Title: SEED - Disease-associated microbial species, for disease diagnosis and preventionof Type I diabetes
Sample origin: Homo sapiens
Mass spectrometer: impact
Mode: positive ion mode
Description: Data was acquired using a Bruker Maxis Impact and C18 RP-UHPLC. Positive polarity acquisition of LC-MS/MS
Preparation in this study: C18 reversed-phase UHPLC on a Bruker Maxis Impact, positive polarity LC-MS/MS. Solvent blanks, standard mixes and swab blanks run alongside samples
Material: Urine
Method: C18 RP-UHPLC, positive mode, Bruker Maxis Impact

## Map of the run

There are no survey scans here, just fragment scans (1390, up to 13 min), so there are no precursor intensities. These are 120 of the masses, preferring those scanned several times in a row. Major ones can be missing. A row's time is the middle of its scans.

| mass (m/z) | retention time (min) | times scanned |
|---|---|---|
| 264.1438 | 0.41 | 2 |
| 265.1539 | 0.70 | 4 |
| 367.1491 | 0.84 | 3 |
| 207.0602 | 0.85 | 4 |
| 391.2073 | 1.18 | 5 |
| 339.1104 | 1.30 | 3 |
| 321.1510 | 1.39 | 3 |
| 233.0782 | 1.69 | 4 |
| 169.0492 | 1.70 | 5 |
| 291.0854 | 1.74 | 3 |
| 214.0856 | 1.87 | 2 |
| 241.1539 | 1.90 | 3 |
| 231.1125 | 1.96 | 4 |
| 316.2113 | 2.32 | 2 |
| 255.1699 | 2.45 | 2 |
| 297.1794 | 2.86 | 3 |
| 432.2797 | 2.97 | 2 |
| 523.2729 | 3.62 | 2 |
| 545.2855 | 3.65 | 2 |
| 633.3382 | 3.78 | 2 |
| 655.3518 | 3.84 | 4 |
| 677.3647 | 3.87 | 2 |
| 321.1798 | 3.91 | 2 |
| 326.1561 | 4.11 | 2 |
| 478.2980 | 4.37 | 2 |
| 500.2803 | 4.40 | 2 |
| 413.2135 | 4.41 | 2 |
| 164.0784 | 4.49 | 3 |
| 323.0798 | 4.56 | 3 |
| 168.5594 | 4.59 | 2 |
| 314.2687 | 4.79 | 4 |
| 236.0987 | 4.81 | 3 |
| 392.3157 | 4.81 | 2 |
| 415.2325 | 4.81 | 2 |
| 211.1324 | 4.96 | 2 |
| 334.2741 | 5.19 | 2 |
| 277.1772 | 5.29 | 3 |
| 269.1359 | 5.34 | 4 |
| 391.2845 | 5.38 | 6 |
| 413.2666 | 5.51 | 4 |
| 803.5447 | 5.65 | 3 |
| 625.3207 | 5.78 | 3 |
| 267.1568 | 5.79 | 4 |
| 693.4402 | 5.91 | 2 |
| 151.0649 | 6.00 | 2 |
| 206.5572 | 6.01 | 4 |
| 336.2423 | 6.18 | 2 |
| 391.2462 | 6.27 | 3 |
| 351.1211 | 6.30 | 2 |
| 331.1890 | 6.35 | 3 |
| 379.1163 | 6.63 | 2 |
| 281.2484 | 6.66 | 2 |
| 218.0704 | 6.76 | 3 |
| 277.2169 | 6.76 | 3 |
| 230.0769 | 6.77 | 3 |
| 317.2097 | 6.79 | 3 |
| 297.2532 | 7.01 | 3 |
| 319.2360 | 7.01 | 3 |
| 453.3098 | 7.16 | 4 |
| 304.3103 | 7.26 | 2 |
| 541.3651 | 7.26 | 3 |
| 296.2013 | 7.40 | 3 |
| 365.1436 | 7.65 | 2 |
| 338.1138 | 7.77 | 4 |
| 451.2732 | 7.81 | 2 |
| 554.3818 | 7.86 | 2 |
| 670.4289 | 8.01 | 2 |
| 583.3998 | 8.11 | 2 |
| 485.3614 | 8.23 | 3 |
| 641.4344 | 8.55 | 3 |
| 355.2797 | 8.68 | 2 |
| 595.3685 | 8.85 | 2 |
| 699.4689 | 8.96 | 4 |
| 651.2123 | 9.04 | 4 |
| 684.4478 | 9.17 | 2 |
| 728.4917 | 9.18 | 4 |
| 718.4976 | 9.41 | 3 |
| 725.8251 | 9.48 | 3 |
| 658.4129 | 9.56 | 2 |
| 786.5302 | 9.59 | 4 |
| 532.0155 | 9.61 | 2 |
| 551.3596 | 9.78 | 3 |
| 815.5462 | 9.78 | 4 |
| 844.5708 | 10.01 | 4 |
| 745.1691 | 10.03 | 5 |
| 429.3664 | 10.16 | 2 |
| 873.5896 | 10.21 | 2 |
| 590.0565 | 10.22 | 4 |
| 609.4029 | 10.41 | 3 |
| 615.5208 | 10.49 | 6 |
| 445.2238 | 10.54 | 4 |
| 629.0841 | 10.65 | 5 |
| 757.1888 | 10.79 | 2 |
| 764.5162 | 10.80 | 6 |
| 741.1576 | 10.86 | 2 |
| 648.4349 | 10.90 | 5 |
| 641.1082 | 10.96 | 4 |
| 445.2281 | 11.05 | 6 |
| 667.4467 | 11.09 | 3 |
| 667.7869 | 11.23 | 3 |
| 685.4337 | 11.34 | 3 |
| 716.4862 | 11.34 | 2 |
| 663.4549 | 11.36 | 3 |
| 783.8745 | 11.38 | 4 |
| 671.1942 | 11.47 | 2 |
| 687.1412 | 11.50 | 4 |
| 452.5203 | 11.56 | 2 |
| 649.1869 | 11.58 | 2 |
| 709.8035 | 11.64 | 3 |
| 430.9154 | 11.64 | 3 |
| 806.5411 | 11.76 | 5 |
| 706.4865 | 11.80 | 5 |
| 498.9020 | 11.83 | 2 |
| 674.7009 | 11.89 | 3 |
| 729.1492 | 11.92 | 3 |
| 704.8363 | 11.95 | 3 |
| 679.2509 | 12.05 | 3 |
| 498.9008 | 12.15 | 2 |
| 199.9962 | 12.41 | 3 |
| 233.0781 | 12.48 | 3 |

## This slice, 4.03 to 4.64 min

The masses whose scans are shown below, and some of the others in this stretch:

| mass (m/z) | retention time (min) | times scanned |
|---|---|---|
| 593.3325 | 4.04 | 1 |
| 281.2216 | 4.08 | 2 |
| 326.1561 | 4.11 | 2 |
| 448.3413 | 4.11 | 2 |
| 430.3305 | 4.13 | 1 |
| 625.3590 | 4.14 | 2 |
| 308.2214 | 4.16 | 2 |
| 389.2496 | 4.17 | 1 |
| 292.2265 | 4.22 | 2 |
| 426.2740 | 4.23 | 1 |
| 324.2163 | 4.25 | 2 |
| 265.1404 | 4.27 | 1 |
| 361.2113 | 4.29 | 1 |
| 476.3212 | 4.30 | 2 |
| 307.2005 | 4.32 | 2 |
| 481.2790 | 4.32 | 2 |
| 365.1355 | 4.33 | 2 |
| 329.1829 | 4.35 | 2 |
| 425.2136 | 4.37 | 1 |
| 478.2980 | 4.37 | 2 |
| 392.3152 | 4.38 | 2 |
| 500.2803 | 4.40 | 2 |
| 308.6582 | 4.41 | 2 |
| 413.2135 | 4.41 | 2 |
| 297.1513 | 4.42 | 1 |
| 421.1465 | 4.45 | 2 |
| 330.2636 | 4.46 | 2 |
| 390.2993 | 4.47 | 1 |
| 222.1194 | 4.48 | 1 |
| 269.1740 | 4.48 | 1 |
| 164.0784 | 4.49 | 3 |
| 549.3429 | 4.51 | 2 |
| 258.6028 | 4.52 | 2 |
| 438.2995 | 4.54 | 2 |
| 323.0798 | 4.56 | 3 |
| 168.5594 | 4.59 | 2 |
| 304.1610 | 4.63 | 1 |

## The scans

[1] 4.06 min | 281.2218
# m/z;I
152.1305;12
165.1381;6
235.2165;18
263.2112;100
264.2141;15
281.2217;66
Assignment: C16H29N2O2+; most likely C16H28N2O2 as [M+H]+. No structure assigned. (p = 0.99).
Peak formulas, by exact mass:
m/z 165.1381 C10H17N2+
m/z 235.2165 C15H27N2+ (CH2O2 lost)
m/z 263.2112 C16H27N2O+ (H2O lost)
m/z 281.2217 precursor

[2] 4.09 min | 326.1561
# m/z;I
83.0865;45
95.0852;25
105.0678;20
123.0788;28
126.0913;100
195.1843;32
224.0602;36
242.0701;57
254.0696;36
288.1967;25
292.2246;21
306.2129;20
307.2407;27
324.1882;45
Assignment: Low-mass fragments fit 95.0852 C7H11+, 83.0865 C6H11+. No formula scored well. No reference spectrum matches.

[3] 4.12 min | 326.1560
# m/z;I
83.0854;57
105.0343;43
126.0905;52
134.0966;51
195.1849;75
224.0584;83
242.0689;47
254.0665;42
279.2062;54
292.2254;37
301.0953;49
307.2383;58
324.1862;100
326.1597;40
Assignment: Low-mass fragments fit 134.0966 C9H12N+, 83.0854 C6H11+. No formula scored well. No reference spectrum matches.

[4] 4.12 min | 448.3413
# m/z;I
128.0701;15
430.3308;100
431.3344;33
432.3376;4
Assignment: Composition C27H46NO4+; not identified further. (p = 1.00). Likely class: Steroids and steroid derivatives.
Peak formulas, by exact mass:
m/z 128.0701 C6H10NO2+
m/z 430.3308 C27H44NO3+ (H2O lost)

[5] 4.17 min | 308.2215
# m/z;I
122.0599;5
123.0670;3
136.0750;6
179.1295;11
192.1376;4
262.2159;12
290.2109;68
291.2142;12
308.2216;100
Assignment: C18H30NO3+; most likely C18H29NO3 as [M+H]+. No structure assigned. (p = 1.00). Likely class: Pyridines and derivatives.
Peak formulas, by exact mass:
m/z 122.0599 C7H8NO+
m/z 136.0750 C8H10NO+
m/z 179.1295 C11H17NO+•
m/z 192.1376 C12H18NO+
m/z 262.2159 C17H28NO+ (CH2O2 lost)
m/z 290.2109 C18H28NO2+ (H2O lost)
m/z 308.2216 precursor

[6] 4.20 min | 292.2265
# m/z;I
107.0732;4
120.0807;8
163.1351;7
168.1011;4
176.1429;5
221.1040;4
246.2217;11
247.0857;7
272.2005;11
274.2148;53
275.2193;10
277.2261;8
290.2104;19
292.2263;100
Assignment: C18H30NO2+; most likely C18H29NO2 as [M+H]+. No structure assigned. (p = 0.82).
Ranked candidates for C18H29NO2 [M+H]+:
0.08 Cc1cccc(CCCCCCCCCCCC(=O)O)n1 (in silico)
0.03 CCCCCc1cccc(CCCCCCCC(=O)O)n1 (in silico)
0.89 something else
Peak formulas, by exact mass:
m/z 120.0807 C8H10N+
m/z 163.1351 C11H17N+•
m/z 168.1011 C9H14NO2+
m/z 176.1429 C12H18N+
m/z 246.2217 C17H28N+ (CH2O2 lost)
m/z 274.2148 C18H28NO+ (H2O lost)
m/z 292.2263 precursor

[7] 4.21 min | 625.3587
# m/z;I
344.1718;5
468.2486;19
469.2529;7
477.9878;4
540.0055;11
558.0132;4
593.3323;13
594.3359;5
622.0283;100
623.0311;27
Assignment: Best ion formula, uncertain: C34H49N4O7+. A better scan would help confirm this. Some main peaks are unassigned, so the spectrum may be mixed.

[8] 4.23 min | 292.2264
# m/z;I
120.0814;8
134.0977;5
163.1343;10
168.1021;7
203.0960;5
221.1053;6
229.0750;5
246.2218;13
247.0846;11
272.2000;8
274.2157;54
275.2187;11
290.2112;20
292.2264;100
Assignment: C18H30NO2+; most likely C18H29NO2 as [M+H]+. No structure assigned. (p = 0.83).
Peak formulas, by exact mass:
m/z 120.0814 C8H10N+
m/z 163.1343 C11H17N+•
m/z 168.1021 C9H14NO2+
m/z 246.2218 C17H28N+ (CH2O2 lost)
m/z 274.2157 C18H28NO+ (H2O lost)
m/z 292.2264 precursor

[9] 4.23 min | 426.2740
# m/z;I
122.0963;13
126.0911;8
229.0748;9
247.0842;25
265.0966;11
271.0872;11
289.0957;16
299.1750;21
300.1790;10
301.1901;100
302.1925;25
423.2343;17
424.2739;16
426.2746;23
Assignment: Low-mass fragments fit 122.0963 C8H12N+. No formula scored well. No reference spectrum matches.

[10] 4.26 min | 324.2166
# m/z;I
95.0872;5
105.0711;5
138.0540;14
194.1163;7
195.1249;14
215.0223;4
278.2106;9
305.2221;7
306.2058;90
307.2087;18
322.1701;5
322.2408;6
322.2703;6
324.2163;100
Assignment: C18H30NO4+; most likely C18H29NO4 as [M+H]+. No structure assigned. (p = 0.95).
Peak formulas, by exact mass:
m/z 138.0540 C7H8NO2+
m/z 194.1163 C11H16NO2+
m/z 195.1249 C11H17NO2+•
m/z 278.2106 C17H28NO2+ (CH2O2 lost)
m/z 306.2058 C18H28NO3+ (H2O lost)
m/z 324.2163 precursor

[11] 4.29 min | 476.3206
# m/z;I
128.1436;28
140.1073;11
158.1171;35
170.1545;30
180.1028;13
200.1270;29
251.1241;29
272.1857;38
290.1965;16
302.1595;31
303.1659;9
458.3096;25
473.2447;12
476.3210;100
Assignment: Neutral losses: H2O to 458.3096. Low-mass fragments fit 170.1545 C10H20NO+, 140.1073 C8H14NO+, 128.1436 C8H18N+. No formula scored well. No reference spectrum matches.

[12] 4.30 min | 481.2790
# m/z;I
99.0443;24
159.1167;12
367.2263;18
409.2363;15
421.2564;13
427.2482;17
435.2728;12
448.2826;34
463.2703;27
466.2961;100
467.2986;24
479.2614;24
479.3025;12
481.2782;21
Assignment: Best ion formula, uncertain: C26H41O8+. A better scan would help confirm this.

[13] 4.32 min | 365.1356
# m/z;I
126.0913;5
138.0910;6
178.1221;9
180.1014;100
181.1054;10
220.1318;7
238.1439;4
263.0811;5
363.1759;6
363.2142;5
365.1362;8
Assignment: Composition C20H22NaO5+; not identified further. Another ion of the same compound would help confirm this. Some main peaks are unassigned, so the spectrum may be mixed.

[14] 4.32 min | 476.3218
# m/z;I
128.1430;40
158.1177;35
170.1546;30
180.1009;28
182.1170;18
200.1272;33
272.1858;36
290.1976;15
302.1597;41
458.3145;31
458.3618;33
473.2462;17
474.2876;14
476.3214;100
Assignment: Low-mass fragments fit 170.1546 C10H20NO+, 158.1177 C8H16NO2+, 128.1430 C8H18N+. No formula scored well. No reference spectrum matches.

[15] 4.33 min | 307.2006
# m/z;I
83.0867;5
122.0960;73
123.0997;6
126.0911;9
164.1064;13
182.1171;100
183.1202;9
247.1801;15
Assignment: Best ion formula, uncertain: C17H27N2O3+. (p = 0.51).
Peak formulas, by exact mass:
m/z 122.0960 C8H12N+
m/z 126.0911 C7H12NO+
m/z 164.1064 C10H14NO+
m/z 182.1171 C10H16NO2+
m/z 247.1801 C15H23N2O+ (C2H4O2 lost)

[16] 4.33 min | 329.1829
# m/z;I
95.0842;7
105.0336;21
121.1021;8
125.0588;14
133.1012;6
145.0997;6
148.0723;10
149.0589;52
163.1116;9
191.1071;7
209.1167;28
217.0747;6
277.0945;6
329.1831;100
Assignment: Best ion formula, uncertain: C17H26N2NaO3+. A better scan would help confirm this. (p = 0.76).
Peak formulas, by exact mass:
m/z 95.0842 C7H11+
m/z 105.0336 C7H5O+
m/z 121.1021 C9H13+
m/z 125.0588 C7H9O2+
m/z 133.1012 C10H13+
m/z 148.0723 C7H11NNaO+
m/z 149.0589 C9H9O2+
m/z 163.1116 C11H15O+
m/z 191.1071 C12H15O2+
m/z 209.1167 C12H17O3+
m/z 329.1831 precursor

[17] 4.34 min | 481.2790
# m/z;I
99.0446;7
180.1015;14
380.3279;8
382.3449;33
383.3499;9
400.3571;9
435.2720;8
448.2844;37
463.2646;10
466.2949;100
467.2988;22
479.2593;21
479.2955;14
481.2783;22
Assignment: Best ion formula, uncertain: C26H41O8+. A better scan would help confirm this. Some main peaks are unassigned, so the spectrum may be mixed.

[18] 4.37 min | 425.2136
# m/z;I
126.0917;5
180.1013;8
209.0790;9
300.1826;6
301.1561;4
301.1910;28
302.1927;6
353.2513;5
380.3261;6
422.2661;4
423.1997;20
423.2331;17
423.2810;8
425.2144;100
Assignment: Low-mass fragments fit 126.0917 C7H12NO+. No formula scored well. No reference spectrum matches.

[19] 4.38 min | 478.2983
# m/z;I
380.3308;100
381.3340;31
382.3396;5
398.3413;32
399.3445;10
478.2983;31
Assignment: Best ion formula, uncertain: C27H44NO4S+. (p = 0.63). Likely class: Steroids and steroid derivatives.
Peak formulas, by exact mass:
m/z 380.3308 C27H42N+ (H2O4S lost)
m/z 398.3413 C27H44NO+ (SO3 lost)
m/z 478.2983 precursor

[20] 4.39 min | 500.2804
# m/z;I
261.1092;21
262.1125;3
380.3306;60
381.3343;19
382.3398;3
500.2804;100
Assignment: C27H43NNaO4S+; most likely C27H43NO4S as [M+Na]+. No structure assigned. (p = 0.73).
Ranked candidates for C27H43NO4S [M+Na]+:
0.07 CC1CCC2C(C)C3C(CC4C5CC=C6CC(OS(=O)(=O)O)CCC6(C)C5CCC43C)N2C1 (in silico)
0.04 CC1CCC2C(C)C3CCC4=C5CCC6CC(OS(=O)(=O)O)CCC6(C)C5CC4C3CN2C1 (in silico)
0.89 something else
Peak formulas, by exact mass:
m/z 261.1092 C13H18NaO4+
m/z 380.3306 C25H43NNa+
m/z 500.2804 precursor

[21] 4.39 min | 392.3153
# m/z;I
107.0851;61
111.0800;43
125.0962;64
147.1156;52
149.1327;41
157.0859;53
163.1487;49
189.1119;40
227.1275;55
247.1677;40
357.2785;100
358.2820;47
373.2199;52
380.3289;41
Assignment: Best ion formula, uncertain: C24H42NO3+. (p = 0.84).
Peak formulas, by exact mass:
m/z 107.0851 C8H11+
m/z 111.0800 C7H11O+
m/z 125.0962 C8H13O+
m/z 147.1156 C11H15+
m/z 149.1327 C11H17+
m/z 157.0859 C8H13O3+
m/z 163.1487 C12H19+
m/z 247.1677 C16H23O2+
m/z 357.2785 C24H37O2+ (H2O + NH3 lost)

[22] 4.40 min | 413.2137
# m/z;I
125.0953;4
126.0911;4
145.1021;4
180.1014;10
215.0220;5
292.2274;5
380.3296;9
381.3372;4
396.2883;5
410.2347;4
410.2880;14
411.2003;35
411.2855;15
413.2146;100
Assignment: Best ion formula, uncertain: C19H34NaO8+. Another ion of the same compound would help confirm this.

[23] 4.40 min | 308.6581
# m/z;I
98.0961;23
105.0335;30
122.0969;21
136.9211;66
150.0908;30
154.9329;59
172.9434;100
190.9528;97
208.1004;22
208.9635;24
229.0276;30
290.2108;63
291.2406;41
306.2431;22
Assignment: Low-mass fragments fit 98.0961 C6H12N+. No formula scored well. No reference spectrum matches.

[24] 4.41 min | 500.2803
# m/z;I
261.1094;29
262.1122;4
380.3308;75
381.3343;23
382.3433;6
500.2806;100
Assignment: C27H43NNaO4S+; most likely C27H43NO4S as [M+Na]+. No structure assigned. (p = 0.73).
Ranked candidates for C27H43NO4S [M+Na]+:
0.07 CC1CCC2C(C)C3C(CC4C5CC=C6CC(OS(=O)(=O)O)CCC6(C)C5CCC43C)N2C1 (in silico)
0.04 CC1CCC2C(C)C3CCC4=C5CCC6CC(OS(=O)(=O)O)CCC6(C)C5CC4C3CN2C1 (in silico)
0.89 something else
Peak formulas, by exact mass:
m/z 261.1094 C13H18NaO4+
m/z 380.3308 C25H43NNa+
m/z 500.2806 precursor

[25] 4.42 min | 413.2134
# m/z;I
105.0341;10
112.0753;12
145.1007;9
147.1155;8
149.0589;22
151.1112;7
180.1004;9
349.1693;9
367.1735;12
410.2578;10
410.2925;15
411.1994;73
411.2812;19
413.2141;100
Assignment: Best ion formula, uncertain: C19H34NaO8+. Another ion of the same compound would help confirm this.

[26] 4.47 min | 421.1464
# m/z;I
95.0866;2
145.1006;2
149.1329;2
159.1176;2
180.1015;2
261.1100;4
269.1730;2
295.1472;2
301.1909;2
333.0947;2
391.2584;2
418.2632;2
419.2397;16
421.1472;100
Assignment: Low-mass fragments fit 159.1176 C12H15+, 149.1329 C11H17+, 145.1006 C11H13+. No formula scored well. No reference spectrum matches.

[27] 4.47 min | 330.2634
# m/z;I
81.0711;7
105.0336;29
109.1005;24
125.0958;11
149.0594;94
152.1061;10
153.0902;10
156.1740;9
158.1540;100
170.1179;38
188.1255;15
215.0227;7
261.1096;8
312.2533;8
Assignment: C18H36NO4+; most likely C18H35NO4 as [M+H]+. No structure assigned. A better scan would help confirm this. (p = 0.71).
Peak formulas, by exact mass:
m/z 105.0336 C7H5O+
m/z 109.1005 C8H13+
m/z 125.0958 C8H13O+
m/z 149.0594 C9H9O2+
m/z 152.1061 C9H14NO+
m/z 153.0902 C9H13O2+
m/z 156.1740 C10H22N+
m/z 158.1540 C9H20NO+
m/z 170.1179 C9H16NO2+
m/z 312.2533 C18H34NO3+ (H2O lost)

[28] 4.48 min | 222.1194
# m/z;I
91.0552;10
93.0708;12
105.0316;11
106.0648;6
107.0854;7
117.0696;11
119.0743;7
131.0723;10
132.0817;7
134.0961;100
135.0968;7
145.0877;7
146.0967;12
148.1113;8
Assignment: Low-mass fragments fit 148.1113 C10H14N+, 146.0967 C10H12N+. No formula scored well. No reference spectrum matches.

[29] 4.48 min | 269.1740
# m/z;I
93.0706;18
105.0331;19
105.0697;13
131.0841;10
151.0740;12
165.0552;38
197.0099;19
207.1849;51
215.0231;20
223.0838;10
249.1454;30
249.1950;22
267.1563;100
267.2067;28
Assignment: Best ion formula, uncertain: C15H25O4+. Some main peaks are unassigned, so the spectrum may be mixed.

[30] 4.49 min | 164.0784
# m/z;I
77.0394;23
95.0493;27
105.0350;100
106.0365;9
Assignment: Composition C10H11O2+; not identified further. What was isolated is the M+1 isotope of that ion.

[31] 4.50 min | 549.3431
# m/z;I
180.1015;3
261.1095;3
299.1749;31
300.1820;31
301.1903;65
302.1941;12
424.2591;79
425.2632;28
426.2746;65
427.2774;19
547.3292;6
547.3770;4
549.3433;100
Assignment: C32H45N4O4+; most likely C32H44N4O4 as [M+H]+. No structure assigned. (p = 0.96). Likely class: Tetrapyrroles and derivatives.
Peak formulas, by exact mass:
m/z 180.1015 C10H14NO2+
m/z 299.1749 C18H23N2O2+
m/z 300.1820 C18H24N2O2+•
m/z 301.1903 C18H25N2O2+
m/z 424.2591 C25H34N3O3+
m/z 426.2746 C25H36N3O3+
m/z 549.3433 precursor

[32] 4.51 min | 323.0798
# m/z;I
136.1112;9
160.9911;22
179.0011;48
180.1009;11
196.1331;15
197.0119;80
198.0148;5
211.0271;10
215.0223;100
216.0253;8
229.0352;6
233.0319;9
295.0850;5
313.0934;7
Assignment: Likely metal adduct ion. (p = 0.58)

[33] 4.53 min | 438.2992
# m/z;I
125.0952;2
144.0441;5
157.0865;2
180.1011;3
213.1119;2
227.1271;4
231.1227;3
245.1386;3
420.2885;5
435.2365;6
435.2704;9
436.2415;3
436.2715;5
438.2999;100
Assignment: Neutral losses: H2O to 420.2885. Low-mass fragments fit 157.0865 C8H13O3+. No formula scored well. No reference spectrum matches.

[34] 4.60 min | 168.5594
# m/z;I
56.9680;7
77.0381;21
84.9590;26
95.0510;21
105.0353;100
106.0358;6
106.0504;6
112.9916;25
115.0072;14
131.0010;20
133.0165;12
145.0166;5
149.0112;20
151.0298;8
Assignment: No formula scored well. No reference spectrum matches.

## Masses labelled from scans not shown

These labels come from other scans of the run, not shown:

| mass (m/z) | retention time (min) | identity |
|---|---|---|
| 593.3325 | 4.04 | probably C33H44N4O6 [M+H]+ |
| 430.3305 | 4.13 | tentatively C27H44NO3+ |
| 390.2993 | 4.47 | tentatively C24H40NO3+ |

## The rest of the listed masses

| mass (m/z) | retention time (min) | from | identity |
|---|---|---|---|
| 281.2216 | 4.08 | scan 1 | probably C16H28N2O2 [M+H]+ |
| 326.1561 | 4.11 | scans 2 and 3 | unassigned |
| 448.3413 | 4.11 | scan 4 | C27H46NO4+ |
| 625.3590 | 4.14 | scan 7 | tentatively C34H49N4O7+ (the spectrum may be mixed) |
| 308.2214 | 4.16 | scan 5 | probably C18H29NO3 [M+H]+ |
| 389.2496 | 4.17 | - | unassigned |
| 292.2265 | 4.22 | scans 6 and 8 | probably C18H29NO2 [M+H]+ |
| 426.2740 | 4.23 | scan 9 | unassigned |
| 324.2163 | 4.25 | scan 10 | probably C18H29NO4 [M+H]+ |
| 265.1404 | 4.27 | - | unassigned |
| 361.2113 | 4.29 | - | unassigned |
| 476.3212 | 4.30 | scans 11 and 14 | unassigned |
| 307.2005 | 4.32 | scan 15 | tentatively C17H27N2O3+ |
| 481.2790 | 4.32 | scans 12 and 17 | tentatively C26H41O8+ |
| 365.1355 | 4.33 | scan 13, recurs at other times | probably C20H22NaO5+ (the spectrum may be mixed) (perhaps background, or a peak's tail) |
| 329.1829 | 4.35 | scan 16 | tentatively C17H26N2NaO3+ |
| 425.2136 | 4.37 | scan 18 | unassigned |
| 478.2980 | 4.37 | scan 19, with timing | probably [M+H]+ of the molecule that gives 500.2803 (C27H43NO4S) |
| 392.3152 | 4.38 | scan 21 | tentatively C24H42NO3+ |
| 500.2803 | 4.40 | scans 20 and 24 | probably C27H43NO4S [M+Na]+ |
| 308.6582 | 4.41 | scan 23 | unassigned |
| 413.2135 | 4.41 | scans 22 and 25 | tentatively C19H34NaO8+ |
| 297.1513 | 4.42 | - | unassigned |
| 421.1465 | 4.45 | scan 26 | unassigned |
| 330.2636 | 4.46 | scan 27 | probably C18H35NO4 [M+H]+ |
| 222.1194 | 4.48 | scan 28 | unassigned |
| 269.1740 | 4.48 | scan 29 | tentatively C15H25O4+ (the spectrum may be mixed) |
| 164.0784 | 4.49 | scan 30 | perhaps an isotope peak of C10H11O2+ |
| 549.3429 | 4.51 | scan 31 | probably C32H44N4O4 [M+H]+ |
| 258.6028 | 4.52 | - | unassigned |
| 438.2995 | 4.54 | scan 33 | unassigned |
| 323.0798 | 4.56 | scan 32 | probably a metal adduct ion |
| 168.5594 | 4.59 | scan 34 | unassigned |
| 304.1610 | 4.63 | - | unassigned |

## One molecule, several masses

- At 4.40 min, 2 masses probably come from one molecule, C27H43NO4S: 500.2803 [M+Na]+ and 478.2980 [M+H]+.